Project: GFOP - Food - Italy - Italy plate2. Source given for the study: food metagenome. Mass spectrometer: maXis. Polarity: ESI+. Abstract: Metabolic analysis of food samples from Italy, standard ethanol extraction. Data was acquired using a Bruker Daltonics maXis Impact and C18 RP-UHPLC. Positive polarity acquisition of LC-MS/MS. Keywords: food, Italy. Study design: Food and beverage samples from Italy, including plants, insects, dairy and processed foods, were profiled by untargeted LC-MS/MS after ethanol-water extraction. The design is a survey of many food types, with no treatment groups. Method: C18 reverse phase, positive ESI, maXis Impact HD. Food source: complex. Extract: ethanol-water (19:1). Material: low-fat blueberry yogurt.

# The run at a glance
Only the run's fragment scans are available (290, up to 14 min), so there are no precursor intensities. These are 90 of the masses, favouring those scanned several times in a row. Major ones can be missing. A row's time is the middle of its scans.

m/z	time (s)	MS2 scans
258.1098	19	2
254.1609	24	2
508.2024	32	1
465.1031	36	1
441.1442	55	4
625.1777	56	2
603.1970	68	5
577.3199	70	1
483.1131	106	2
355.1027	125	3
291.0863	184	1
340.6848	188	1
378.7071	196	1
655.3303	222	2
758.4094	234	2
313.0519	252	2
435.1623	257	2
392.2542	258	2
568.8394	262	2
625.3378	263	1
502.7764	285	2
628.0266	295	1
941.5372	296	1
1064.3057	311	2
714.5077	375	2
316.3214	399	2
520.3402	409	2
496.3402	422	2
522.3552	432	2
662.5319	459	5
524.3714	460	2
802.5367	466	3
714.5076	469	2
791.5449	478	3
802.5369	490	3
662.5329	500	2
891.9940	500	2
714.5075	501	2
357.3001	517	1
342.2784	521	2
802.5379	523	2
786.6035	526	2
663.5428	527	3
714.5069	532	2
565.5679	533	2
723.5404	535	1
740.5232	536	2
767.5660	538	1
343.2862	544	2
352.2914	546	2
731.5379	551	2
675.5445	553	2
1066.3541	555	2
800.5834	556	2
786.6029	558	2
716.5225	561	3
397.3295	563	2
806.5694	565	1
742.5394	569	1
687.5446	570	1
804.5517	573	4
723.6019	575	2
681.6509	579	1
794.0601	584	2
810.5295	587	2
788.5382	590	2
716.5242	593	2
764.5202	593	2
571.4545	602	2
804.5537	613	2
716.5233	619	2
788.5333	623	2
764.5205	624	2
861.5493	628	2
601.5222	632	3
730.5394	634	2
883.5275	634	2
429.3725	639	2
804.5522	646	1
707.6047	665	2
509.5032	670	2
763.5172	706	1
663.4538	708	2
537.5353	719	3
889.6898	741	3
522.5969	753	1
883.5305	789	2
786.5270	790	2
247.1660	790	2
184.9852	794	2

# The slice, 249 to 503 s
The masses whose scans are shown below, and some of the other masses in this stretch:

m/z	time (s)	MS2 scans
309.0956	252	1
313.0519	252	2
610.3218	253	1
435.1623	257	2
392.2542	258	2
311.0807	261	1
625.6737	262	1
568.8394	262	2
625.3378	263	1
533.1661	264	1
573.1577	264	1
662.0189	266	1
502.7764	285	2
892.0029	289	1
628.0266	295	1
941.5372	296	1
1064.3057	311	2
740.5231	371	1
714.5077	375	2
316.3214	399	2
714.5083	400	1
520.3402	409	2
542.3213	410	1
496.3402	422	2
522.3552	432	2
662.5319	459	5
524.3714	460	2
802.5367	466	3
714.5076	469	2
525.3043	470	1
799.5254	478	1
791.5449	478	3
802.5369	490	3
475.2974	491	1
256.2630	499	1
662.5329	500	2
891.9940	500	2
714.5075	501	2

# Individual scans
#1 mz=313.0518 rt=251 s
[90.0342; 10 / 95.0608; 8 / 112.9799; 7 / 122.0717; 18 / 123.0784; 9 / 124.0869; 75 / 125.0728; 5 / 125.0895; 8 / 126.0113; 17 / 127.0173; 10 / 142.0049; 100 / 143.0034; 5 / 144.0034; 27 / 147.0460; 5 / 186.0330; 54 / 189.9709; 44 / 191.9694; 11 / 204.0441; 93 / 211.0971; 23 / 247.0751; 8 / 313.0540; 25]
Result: Tentatively Cc1cc(C)nc(NS(=O)(=O)c2ccc(N)c(Cl)c2)n1 (C12H13ClN4O2S, [M+H]+). Class: Benzene and substituted derivatives.
Ranked candidates for C12H13ClN4O2S [M+H]+:
  0.65 Cc1cc(C)nc(NS(=O)(=O)c2ccc(N)c(Cl)c2)n1
  0.05 Cc1cc(C)nc(NS(=O)(=O)c2ccc(N)cc2Cl)n1
  0.30 something else
Peak formulas, by exact mass:
  90.0342 C6H4N+
  95.0608 C5H7N2+
  112.9799 C3HN2OS+
  122.0717 C6H8N3+
  124.0869 C6H10N3+
  126.0113 C4H4N3S+
  142.0049 C6H5ClNO+
  143.0034 C2H8ClN2OS+
  186.0330 C6H8N3O2S+
  189.9709 C4H3ClN4OS+•
  204.0441 C11H9ClN2+•
  211.0971 C12H11N4+
  313.0540 C12H14ClN4O2S+ (precursor)

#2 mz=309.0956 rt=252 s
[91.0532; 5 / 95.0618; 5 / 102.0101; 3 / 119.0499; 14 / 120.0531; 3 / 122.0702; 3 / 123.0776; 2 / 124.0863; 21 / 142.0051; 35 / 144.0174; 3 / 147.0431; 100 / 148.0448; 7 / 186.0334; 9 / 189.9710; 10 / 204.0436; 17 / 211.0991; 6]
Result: Precursor loses C6H10O5 to 147.0431. Low-mass fragments fit 124.0863 C6H10N3+. No formula scored well. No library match.

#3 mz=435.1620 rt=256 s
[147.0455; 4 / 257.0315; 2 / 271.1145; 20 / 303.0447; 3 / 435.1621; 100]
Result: [M+Na]+ of C20H28O9; a weak lead is CC(CC(C)OC1OC(CO)C(O)C(O)C1O)OC(=O)C=Cc1ccc(O)cc1 or something close to it. Class: Fatty Acyls.
Peak formulas, by exact mass:
  271.1145 C11H20NaO6+
  435.1621 C20H28NaO9+ (precursor)

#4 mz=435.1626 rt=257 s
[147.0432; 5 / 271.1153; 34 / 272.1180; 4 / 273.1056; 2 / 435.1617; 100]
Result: Likely CC(CC(C)OC1OC(CO)C(O)C(O)C1O)OC(=O)C=Cc1ccc(O)cc1 or a close isomer (C20H28O9, [M+Na]+). Class: Fatty Acyls.
Ranked candidates for C20H28O9 [M+Na]+:
  0.46 CC(CC(C)OC1OC(CO)C(O)C(O)C1O)OC(=O)C=Cc1ccc(O)cc1
  0.54 something else
Peak formulas, by exact mass:
  147.0432 C9H7O2+
  271.1153 C11H20NaO6+
  435.1617 C20H28NaO9+ (precursor)

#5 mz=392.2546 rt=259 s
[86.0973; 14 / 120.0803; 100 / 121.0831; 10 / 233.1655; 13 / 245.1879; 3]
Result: [M+H]+ of C21H33N3O4; a weak lead is Phe-Ile-Leu, CCC(C)C(NC(=O)C(N)Cc1ccccc1)C(=O)NC(CC(C)C)C(=O)O or something close to it. Class: Polypeptides.
Peak formulas, by exact mass:
  120.0803 C8H10N+

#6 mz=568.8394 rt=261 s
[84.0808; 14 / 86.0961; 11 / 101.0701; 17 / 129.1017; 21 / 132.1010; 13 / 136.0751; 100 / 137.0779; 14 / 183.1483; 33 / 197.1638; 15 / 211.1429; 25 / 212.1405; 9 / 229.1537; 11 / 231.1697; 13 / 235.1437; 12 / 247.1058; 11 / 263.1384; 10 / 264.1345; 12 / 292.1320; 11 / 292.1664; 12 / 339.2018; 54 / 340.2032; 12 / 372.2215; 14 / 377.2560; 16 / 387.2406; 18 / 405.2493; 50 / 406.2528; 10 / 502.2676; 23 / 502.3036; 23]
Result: Low-mass fragments fit 136.0751 C8H10NO+, 129.1017 C6H13N2O+, 86.0961 C5H12N+, 84.0808 C5H10N+. Often a marker: 136.0751 (tyrosine immonium); isomers are possible. No formula scored well. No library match.

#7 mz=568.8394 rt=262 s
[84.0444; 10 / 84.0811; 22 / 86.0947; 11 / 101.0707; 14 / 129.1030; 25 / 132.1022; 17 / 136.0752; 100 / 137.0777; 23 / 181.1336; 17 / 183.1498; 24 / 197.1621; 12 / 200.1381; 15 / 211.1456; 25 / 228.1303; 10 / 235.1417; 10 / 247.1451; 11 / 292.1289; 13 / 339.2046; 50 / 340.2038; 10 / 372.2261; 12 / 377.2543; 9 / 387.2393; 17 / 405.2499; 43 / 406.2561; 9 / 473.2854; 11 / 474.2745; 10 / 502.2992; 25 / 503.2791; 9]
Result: Low-mass fragments fit 136.0752 C8H10NO+, 132.1022 C6H14NO2+, 101.0707 C4H9N2O+, 84.0811 C5H10N+, 84.0444 C4H6NO+. Often a marker: 136.0752 (tyrosine immonium), 84.0811 (lysine or pipecolate immonium); isomers are possible. No formula scored well. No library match.

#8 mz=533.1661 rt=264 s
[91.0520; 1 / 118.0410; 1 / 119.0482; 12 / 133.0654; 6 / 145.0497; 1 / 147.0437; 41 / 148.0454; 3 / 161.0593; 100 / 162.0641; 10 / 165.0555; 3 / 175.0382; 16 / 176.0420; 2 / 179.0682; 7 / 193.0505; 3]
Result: Best ion formula, uncertain: C26H29O12+.
Peak formulas, by exact mass:
  119.0482 C8H7O+
  133.0654 C9H9O+
  147.0437 C9H7O2+
  161.0593 C10H9O2+
  175.0382 C10H7O3+

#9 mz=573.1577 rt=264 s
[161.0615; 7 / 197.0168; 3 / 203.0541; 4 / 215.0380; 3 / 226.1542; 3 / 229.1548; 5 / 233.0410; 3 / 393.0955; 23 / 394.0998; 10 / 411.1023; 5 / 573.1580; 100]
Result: Best ion formula, uncertain: C26H30NaO13+.

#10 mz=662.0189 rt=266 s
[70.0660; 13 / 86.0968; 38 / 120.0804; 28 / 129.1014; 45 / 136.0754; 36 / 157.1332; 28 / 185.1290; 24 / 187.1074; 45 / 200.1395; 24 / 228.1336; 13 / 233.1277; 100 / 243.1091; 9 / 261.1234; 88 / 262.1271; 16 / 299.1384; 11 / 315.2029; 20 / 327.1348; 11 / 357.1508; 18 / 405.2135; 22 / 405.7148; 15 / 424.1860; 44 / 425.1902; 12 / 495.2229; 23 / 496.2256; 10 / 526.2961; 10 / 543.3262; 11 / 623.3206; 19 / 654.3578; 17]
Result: Low-mass fragments fit 157.1332 C8H17N2O+, 136.0754 C8H10NO+, 120.0804 C8H10N+, 86.0968 C5H12N+. Often a marker: 136.0754 (tyrosine immonium), 120.0804 (phenylalanine immonium), 86.0968 (leucine or isoleucine immonium); isomers are possible. No formula scored well. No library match.

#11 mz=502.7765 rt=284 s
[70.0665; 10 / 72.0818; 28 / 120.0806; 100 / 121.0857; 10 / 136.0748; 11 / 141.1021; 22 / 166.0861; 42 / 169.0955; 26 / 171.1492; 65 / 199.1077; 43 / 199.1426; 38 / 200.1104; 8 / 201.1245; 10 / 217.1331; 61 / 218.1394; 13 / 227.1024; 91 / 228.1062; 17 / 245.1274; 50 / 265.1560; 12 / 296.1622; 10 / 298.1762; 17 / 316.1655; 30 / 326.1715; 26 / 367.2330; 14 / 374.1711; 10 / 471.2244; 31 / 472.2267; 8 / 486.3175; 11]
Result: Low-mass fragments fit 171.1492 C9H19N2O+, 166.0861 C9H12NO2+, 141.1021 C7H13N2O+, 120.0806 C8H10N+. Often a marker: 120.0806 (phenylalanine immonium); isomers are possible. No formula scored well. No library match.

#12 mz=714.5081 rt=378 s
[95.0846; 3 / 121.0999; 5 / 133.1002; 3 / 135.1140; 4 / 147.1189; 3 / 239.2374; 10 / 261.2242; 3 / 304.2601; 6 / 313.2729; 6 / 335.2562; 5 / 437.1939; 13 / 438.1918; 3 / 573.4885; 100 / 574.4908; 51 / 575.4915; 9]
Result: Fragments are those of a phosphatidylethanolamine. Mass fits PE 34:3, C39H72NO8P, as [M+H]+.
Peak formulas, by exact mass:
  239.2374 C16H31O+
  313.2729 C19H37O3+
  573.4885 C37H65O4+

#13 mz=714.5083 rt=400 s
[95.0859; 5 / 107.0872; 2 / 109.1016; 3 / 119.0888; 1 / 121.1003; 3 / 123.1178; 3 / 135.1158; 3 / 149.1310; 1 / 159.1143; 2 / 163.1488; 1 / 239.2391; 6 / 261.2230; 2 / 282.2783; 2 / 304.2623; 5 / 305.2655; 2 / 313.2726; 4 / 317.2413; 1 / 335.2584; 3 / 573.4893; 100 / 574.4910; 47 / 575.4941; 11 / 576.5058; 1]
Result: phosphatidylethanolamine; PE 34:3; C39H72NO8P; [M+H]+. Only the total of carbons and double bonds is known.
Peak formulas, by exact mass:
  95.0859 C7H11+
  304.2623 C20H34NO+
  313.2726 C19H37O3+

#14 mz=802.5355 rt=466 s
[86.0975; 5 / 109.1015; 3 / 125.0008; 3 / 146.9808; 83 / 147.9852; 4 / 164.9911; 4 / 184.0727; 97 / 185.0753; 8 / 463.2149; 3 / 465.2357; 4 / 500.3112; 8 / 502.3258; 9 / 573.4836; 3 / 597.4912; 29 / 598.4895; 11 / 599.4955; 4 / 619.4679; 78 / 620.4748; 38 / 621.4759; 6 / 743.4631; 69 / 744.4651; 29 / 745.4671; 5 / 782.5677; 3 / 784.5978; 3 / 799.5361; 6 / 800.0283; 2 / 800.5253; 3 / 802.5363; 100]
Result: The ion is C44H78NNaO8P+. Class: Glycerophospholipids.
Peak formulas, by exact mass:
  146.9808 C2H5NaO4P+
  465.2357 C23H39NaO6P+
  502.3258 C24H50NNaO6P+
  620.4748 C35H68NNaO4P+
  743.4631 C41H69NaO8P+ (C3H9N lost)
  802.5363 C44H78NNaO8P+ (precursor)

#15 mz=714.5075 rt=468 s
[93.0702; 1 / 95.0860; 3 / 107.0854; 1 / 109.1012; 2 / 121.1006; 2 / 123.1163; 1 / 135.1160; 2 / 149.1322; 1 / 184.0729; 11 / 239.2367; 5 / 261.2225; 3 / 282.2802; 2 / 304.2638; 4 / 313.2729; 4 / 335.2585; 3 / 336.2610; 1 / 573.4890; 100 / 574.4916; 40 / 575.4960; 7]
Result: The ion is C39H73NO8P+. Class: Glycerophospholipids.
Peak formulas, by exact mass:
  239.2367 C16H31O+
  304.2638 C20H34NO+

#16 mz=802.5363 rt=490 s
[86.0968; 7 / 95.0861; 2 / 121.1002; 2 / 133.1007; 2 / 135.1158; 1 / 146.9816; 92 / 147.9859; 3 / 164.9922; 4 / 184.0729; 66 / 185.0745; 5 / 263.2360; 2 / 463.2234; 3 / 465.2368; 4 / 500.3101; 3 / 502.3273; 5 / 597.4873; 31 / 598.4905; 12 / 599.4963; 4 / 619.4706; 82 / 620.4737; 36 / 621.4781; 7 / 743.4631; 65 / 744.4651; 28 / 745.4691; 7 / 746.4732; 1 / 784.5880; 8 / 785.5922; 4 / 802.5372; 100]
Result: [M+Na]+ of PC 36:5, C44H78NO8P.
Peak formulas, by exact mass:
  86.0968 C5H12N+
  146.9816 C2H5NaO4P+
  164.9922 C2H7NaO5P+
  465.2368 C23H39NaO6P+
  597.4873 C39H65O4+
  743.4631 C41H69NaO8P+ (C3H9N lost)
  802.5372 C44H78NNaO8P+ (precursor)

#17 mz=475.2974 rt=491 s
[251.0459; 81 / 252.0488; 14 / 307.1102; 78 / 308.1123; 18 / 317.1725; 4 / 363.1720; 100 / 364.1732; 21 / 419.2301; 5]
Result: C28H44O4P+; most likely C28H43O4P as [M+H]+. No structure assigned. Class: Organic phosphoric acids and derivatives.
Peak formulas, by exact mass:
  251.0459 C12H12O4P+
  363.1720 C20H28O4P+

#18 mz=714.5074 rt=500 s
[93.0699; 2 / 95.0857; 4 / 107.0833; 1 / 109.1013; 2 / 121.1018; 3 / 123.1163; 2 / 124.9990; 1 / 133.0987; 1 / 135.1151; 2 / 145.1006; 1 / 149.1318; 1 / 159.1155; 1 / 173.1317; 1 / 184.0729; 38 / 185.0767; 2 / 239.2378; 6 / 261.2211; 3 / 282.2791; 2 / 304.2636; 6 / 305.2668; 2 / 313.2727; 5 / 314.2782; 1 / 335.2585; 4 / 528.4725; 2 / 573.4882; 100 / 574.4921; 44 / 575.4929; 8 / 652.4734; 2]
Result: The ion is C39H73NO8P+. Class: Glycerophospholipids.
Peak formulas, by exact mass:
  304.2636 C20H34NO+
  313.2727 C19H37O3+
  573.4882 C37H65O4+

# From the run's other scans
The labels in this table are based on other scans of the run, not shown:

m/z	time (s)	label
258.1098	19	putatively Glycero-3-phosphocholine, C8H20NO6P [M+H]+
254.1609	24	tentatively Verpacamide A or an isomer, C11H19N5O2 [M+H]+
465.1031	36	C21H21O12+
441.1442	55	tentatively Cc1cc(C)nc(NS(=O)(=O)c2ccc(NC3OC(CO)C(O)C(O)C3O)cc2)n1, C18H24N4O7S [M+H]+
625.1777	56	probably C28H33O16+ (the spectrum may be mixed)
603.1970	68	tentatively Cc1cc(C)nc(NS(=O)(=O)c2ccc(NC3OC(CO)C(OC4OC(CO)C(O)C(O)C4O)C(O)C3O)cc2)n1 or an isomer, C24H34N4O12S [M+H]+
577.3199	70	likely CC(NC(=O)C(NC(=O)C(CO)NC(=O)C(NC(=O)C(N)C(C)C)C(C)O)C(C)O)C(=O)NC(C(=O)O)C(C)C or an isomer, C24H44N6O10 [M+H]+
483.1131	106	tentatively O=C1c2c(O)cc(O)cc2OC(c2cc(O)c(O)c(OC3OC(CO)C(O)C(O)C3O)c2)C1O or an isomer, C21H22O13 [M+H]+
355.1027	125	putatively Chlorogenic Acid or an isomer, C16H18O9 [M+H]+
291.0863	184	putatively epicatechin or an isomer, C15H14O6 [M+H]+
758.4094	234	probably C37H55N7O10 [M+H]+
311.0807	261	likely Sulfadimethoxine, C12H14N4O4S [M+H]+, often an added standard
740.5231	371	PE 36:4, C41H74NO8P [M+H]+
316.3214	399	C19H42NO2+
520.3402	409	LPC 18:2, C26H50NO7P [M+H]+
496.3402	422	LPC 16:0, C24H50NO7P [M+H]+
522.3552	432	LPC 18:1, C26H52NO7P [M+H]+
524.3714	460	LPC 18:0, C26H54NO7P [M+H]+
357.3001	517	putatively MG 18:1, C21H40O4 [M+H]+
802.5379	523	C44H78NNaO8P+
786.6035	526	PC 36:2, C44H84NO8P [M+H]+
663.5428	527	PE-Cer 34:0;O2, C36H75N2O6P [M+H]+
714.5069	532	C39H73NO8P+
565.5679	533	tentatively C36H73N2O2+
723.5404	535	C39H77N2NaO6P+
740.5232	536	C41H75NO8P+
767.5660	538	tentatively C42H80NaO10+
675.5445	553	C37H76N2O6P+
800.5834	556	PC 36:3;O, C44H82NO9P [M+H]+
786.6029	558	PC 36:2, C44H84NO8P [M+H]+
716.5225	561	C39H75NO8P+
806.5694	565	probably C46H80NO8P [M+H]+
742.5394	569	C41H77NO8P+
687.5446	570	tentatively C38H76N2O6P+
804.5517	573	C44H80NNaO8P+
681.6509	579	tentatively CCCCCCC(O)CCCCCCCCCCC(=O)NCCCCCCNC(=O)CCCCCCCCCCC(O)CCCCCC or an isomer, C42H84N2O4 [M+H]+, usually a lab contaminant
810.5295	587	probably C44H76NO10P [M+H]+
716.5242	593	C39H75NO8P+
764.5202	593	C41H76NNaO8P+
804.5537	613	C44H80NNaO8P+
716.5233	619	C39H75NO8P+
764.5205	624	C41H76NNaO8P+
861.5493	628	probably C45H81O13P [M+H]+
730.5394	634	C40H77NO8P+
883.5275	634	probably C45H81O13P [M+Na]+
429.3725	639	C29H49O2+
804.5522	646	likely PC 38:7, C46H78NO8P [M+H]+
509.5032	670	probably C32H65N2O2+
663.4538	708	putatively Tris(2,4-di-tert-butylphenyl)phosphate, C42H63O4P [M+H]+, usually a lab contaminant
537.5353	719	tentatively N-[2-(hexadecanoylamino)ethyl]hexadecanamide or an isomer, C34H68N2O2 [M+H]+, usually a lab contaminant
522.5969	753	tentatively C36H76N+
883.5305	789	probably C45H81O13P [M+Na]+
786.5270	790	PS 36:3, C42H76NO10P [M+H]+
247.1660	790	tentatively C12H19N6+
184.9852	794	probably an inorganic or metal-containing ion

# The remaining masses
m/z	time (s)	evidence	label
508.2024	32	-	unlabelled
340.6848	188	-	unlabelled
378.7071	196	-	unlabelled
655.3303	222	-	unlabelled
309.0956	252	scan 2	unlabelled
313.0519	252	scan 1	tentatively Cc1cc(C)nc(NS(=O)(=O)c2ccc(N)c(Cl)c2)n1, C12H13ClN4O2S [M+H]+, often an added standard
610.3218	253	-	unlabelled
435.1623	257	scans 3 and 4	likely CC(CC(C)OC1OC(CO)C(O)C(O)C1O)OC(=O)C=Cc1ccc(O)cc1 or an isomer, C20H28O9 [M+Na]+
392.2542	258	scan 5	tentatively Phe-Ile-Leu or an isomer, C21H33N3O4 [M+H]+
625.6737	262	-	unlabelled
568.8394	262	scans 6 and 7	unlabelled
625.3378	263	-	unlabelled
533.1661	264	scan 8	tentatively C26H29O12+
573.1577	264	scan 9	tentatively C26H30NaO13+
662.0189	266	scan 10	unlabelled
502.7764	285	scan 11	unlabelled
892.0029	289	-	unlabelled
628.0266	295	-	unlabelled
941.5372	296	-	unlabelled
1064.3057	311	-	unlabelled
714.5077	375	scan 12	PE 34:3, C39H72NO8P [M+H]+
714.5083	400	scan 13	PE 34:3, C39H72NO8P [M+H]+
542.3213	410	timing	probably [M+Na]+ of the molecule that gives 520.3402 (LPC 18:2)
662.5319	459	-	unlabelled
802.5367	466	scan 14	C44H78NNaO8P+
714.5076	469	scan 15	C39H73NO8P+
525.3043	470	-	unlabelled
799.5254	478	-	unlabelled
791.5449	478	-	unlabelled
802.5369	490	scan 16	PC 36:5, C44H78NO8P [M+Na]+
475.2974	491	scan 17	probably C28H43O4P [M+H]+
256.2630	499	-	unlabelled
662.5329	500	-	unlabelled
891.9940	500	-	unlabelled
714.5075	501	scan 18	C39H73NO8P+
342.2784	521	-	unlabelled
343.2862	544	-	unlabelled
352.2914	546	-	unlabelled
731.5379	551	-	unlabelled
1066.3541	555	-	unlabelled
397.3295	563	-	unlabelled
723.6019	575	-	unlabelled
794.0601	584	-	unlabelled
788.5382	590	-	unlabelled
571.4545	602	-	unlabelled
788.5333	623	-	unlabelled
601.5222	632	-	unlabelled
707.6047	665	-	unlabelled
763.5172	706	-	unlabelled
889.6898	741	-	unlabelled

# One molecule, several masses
- At 409 s, 2 masses probably come from one molecule, LPC 18:2 (C26H50NO7P): 520.3402 [M+H]+ and 542.3213 [M+Na]+.